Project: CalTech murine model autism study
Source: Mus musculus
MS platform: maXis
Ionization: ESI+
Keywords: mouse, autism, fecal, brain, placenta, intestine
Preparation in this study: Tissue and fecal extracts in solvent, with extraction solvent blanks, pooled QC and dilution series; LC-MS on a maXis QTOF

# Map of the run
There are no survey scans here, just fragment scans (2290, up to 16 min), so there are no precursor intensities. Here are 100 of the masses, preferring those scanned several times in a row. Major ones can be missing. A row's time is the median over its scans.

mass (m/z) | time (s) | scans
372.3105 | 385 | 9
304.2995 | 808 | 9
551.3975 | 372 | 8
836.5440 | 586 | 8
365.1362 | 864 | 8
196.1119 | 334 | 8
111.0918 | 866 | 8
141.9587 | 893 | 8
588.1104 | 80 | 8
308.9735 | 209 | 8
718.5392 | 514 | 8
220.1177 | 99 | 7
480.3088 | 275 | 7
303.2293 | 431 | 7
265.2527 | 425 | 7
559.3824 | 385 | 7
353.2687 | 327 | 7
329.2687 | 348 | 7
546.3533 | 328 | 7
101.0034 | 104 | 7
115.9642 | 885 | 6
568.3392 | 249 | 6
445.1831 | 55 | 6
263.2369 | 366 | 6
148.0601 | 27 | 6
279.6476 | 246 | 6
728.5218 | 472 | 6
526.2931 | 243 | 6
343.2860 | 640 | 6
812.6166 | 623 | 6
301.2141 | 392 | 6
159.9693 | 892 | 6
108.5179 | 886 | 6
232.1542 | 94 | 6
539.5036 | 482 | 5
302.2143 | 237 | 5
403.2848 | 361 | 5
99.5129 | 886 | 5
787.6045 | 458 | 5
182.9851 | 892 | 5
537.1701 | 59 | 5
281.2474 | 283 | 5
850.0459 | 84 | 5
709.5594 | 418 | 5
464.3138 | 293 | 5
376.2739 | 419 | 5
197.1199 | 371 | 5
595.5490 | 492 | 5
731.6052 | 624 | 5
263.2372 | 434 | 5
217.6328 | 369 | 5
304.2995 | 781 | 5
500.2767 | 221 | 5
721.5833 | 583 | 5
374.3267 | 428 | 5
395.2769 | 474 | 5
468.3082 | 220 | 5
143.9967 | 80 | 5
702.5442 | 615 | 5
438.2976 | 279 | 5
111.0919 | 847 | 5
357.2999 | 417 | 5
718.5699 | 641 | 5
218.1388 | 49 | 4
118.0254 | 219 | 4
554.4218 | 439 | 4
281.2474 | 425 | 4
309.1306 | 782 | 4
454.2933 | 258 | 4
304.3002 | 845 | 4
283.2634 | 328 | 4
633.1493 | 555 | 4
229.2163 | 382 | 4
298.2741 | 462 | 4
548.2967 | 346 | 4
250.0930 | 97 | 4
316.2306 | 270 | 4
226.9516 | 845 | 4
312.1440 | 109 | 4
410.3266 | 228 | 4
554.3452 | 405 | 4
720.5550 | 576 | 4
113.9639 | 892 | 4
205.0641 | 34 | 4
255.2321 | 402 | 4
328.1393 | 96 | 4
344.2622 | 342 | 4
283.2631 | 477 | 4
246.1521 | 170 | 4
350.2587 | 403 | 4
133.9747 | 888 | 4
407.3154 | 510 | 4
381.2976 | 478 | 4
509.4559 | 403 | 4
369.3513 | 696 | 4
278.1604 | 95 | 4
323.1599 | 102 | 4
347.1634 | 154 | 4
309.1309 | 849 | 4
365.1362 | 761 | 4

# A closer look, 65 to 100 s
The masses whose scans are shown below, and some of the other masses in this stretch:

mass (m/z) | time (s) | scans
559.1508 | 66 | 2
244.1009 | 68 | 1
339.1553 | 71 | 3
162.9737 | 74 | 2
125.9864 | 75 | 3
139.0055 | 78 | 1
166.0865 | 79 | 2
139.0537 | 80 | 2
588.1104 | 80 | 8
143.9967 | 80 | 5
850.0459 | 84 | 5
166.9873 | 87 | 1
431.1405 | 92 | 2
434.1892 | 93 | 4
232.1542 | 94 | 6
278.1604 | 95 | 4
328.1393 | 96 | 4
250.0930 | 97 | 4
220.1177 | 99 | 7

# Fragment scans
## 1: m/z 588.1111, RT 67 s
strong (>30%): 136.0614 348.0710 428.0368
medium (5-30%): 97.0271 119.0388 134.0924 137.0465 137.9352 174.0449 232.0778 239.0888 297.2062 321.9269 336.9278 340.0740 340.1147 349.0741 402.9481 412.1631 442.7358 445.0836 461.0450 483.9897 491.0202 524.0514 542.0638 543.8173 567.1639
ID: Likely formula C17H27N5O14P2 ([M+H]+, ion C17H28N5O14P2+). Class: Purine nucleotides.
Annotated peaks:
97.0271 C3H3N3O+•
134.0924 C4H12N3O2+
137.0465 C5H5N4O+
174.0449 C3H14NO3P2+
232.0778 C4H14N3O8+
402.9481 C9H9O14P2+ (C8H19N5 lost)
491.0202 C11H17N4O14P2+ (C6H11N lost)
Structure candidates for C17H27N5O14P2 [M+H]+, most likely first:
Nc1ncnc2c1ncn2C1OC(COP(=O)(O)CP(=O)(O)OC2OC(CO)C(O)C(O)C2O)C(O)C1O (32%)
Nc1ncnc2c1ncn2C1OC(COP(=O)(O)OP(=O)(O)OC2CC(CO)C(O)C(O)C2O)C(O)C1O (24%)
CCOC1OC(COP(=O)(O)OP(=O)(O)OCC2OC(n3cnc4c(N)ncnc43)C(O)C2O)C(O)C1O (21%)
none of these (23%)

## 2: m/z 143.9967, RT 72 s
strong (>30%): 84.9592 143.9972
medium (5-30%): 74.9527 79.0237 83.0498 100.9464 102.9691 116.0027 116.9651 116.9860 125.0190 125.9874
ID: Likely calcium adduct ion: CaC3H6NO3+.

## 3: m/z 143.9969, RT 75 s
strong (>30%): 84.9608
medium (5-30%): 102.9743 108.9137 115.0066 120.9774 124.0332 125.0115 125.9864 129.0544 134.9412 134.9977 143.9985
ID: Likely calcium adduct ion: CaC3H6NO3+.

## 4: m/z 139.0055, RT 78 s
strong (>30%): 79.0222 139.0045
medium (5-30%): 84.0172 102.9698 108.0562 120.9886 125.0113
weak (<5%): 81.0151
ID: Likely formula C3H6O4S ([M+H]+, ion C3H7O4S+). This scan alone may not settle the call.

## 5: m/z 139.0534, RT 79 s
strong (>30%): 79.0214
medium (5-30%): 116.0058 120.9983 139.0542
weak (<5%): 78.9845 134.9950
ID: Ion formula probably C3H11N2O2S+. This scan alone may not settle the call.
Annotated peaks:
78.9845 CH3O2S+ (C2H8N2 lost)
79.0214 C2H7OS+ (CH4N2O lost)
139.0542 C3H11N2O2S+ precursor

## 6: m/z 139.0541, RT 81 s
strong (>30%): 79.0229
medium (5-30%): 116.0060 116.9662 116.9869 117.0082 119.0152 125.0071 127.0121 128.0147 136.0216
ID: The ion is C3H11N2O2S+. This scan alone may not settle the call. Much of the strong signal is not assigned to this ion.

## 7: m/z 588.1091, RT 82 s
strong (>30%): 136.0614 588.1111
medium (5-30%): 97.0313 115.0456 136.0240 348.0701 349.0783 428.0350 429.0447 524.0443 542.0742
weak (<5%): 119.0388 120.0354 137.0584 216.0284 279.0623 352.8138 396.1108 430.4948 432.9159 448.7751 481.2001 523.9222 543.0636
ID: Likely formula C17H27N5O14P2 ([M+H]+, ion C17H28N5O14P2+). Class: Purine nucleotides.
Annotated peaks:
136.0240 C3H6NO5+
588.1111 C17H28N5O14P2+ precursor
Structure candidates for C17H27N5O14P2 [M+H]+, most likely first:
Nc1ncnc2c1ncn2C1OC(COP(=O)(O)CP(=O)(O)OC2OC(CO)C(O)C(O)C2O)C(O)C1O (32%)
Nc1ncnc2c1ncn2C1OC(COP(=O)(O)OP(=O)(O)OC2CC(CO)C(O)C(O)C2O)C(O)C1O (24%)
CCOC1OC(COP(=O)(O)OP(=O)(O)OCC2OC(n3cnc4c(N)ncnc43)C(O)C2O)C(O)C1O (19%)
none of these (25%)

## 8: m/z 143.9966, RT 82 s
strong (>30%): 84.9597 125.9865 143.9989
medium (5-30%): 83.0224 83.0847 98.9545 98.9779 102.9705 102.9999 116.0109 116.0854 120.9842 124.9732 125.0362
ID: Reads as inorganic or metal-containing ion.

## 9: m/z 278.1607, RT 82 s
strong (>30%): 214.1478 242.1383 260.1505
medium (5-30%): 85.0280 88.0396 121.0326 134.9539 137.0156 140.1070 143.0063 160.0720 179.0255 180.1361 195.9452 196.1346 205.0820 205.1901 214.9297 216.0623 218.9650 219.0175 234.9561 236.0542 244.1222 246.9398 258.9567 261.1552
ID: Neutral losses: H2O to 260.1505. By mass alone: 140.1070 C8H14NO+, 88.0396 C3H6NO2+, 85.0280 C4H5O2+. No confident formula. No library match.

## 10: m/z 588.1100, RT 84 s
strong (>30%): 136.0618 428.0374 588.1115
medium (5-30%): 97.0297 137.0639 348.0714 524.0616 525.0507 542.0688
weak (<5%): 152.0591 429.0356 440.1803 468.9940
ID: [M+H]+ of C17H27N5O14P2; a weak lead is CCOC1OC(COP(=O)(O)OP(=O)(O)OCC2OC(n3cnc4c(N)ncnc43)C(O)C2O)C(O)C1O or something close to it. Class: Purine nucleotides.
Annotated peaks:
136.0618 C5H6N5+
542.0688 C15H22N5O13P2+ (C2H6O lost)
588.1115 C17H28N5O14P2+ precursor

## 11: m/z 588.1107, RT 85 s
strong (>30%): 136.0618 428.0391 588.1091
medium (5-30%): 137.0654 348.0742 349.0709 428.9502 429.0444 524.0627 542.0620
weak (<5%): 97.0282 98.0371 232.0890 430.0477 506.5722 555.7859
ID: [M+H]+ of C17H27N5O14P2; probably CCOC1OC(COP(=O)(O)OP(=O)(O)OCC2OC(n3cnc4c(N)ncnc43)C(O)C2O)C(O)C1O or a near isomer. Class: Purine nucleotides.
Annotated peaks:
136.0618 C5H6N5+
348.0742 C15H15N3O5P+
588.1091 C17H28N5O14P2+ precursor

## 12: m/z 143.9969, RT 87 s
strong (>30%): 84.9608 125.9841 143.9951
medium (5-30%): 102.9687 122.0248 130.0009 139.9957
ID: Reads as inorganic or metal-containing ion.

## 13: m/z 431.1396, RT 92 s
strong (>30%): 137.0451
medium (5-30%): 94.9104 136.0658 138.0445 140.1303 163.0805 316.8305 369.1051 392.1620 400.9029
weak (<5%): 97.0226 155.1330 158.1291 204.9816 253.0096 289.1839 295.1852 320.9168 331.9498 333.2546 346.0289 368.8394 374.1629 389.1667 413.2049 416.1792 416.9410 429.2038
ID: Ion formula probably C15H27O14+.
Annotated peaks:
137.0451 C4H9O5+

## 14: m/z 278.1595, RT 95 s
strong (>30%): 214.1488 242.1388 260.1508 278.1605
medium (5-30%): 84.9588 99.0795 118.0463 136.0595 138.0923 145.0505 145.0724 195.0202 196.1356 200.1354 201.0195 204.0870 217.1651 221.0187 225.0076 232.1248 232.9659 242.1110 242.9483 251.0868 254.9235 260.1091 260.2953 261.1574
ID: Ion formula probably C12H24NO6+.

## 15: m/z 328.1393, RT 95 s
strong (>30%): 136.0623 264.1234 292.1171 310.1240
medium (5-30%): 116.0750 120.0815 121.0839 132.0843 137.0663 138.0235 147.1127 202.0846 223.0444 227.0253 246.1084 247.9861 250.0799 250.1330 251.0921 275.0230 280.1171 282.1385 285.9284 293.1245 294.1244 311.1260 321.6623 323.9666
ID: Ion formula probably C15H22NO7+.

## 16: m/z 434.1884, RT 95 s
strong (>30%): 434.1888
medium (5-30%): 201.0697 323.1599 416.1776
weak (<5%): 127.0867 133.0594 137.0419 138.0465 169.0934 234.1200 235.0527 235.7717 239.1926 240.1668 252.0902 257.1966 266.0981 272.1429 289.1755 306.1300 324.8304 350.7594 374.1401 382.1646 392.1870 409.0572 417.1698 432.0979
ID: Neutral losses: H2O to 416.1776. By mass alone: 127.0867 C6H11N2O+. No confident formula. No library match.

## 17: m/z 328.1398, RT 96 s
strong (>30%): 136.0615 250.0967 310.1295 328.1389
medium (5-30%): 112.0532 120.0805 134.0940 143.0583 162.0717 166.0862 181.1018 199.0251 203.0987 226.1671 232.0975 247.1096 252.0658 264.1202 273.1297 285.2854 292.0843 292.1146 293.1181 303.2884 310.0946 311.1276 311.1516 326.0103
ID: Ion formula probably C15H22NO7+. This scan alone may not settle the call.
Annotated peaks:
120.0805 C8H10N+
136.0615 C4H10NO4+ (C11H12O3 lost)
166.0862 C9H12NO2+ (C6H10O5 lost)
181.1018 C14H13+
232.0975 C13H14NO3+
310.1295 C15H20NO6+ (H2O lost)
328.1389 C15H22NO7+ precursor

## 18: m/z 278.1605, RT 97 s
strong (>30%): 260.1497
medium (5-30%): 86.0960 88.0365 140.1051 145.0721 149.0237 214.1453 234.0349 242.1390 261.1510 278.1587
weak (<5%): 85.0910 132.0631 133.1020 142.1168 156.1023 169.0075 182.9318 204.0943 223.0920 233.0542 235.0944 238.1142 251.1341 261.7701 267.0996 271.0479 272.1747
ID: Neutral losses: H2O to 260.1497, 2 H2O to 242.1390, CH2O2 + H2O to 214.1453. Candidate ion formulas, none certain: C12H24NO6+, score 0.78. Top candidate: [M+H]+ of C12H23NO6. If C12H24NO6+: fragment formulas: 260.1497 C12H22NO5+, 242.1390 C12H20NO4+, 149.0237 C8H5O3+, 86.0960 C5H12N+. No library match.

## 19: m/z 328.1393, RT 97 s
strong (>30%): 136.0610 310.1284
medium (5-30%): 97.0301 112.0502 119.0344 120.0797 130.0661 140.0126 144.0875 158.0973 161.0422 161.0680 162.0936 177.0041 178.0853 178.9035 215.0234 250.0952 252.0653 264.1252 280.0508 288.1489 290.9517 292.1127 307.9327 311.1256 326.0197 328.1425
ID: Ion formula probably C15H22NO7+.
Annotated peaks:
119.0344 C4H7O4+
130.0661 C9H8N+ (C6H14O7 lost)
136.0610 C4H10NO4+ (C11H12O3 lost)
158.0973 C11H12N+ (C4H10O7 lost)
177.0041 C5H5O7+ (C10H17N lost)
310.1284 C15H20NO6+ (H2O lost)
328.1425 C15H22NO7+ precursor

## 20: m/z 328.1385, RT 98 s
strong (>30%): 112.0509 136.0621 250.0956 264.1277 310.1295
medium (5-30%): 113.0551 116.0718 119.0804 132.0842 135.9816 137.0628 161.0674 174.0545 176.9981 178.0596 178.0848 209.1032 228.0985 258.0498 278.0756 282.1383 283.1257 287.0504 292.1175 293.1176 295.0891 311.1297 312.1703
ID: Ion formula probably C15H22NO7+. This scan alone may not settle the call. Much of the strong signal is not assigned to this ion.

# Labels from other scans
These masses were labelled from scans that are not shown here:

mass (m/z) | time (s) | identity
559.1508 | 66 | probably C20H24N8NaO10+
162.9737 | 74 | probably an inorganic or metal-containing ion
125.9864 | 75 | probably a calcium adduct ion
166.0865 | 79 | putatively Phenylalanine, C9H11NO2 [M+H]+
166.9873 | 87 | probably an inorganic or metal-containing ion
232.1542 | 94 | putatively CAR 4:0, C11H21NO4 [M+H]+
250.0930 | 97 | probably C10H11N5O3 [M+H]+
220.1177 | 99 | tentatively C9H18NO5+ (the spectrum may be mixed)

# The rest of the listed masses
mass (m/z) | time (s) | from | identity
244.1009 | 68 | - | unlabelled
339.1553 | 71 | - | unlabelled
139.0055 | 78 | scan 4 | probably C3H6O4S [M+H]+
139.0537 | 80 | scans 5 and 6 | tentatively C3H11N2O2S+
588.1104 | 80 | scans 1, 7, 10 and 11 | likely CCOC1OC(COP(=O)(O)OP(=O)(O)OCC2OC(n3cnc4c(N)ncnc43)C(O)C2O)C(O)C1O or an isomer, C17H27N5O14P2 [M+H]+
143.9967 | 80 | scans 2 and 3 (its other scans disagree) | probably a calcium adduct ion
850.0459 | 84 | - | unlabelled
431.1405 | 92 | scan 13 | tentatively C15H27O14+
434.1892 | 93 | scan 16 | unlabelled
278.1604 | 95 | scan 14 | tentatively C12H24NO6+
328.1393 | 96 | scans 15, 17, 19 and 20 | tentatively C15H22NO7+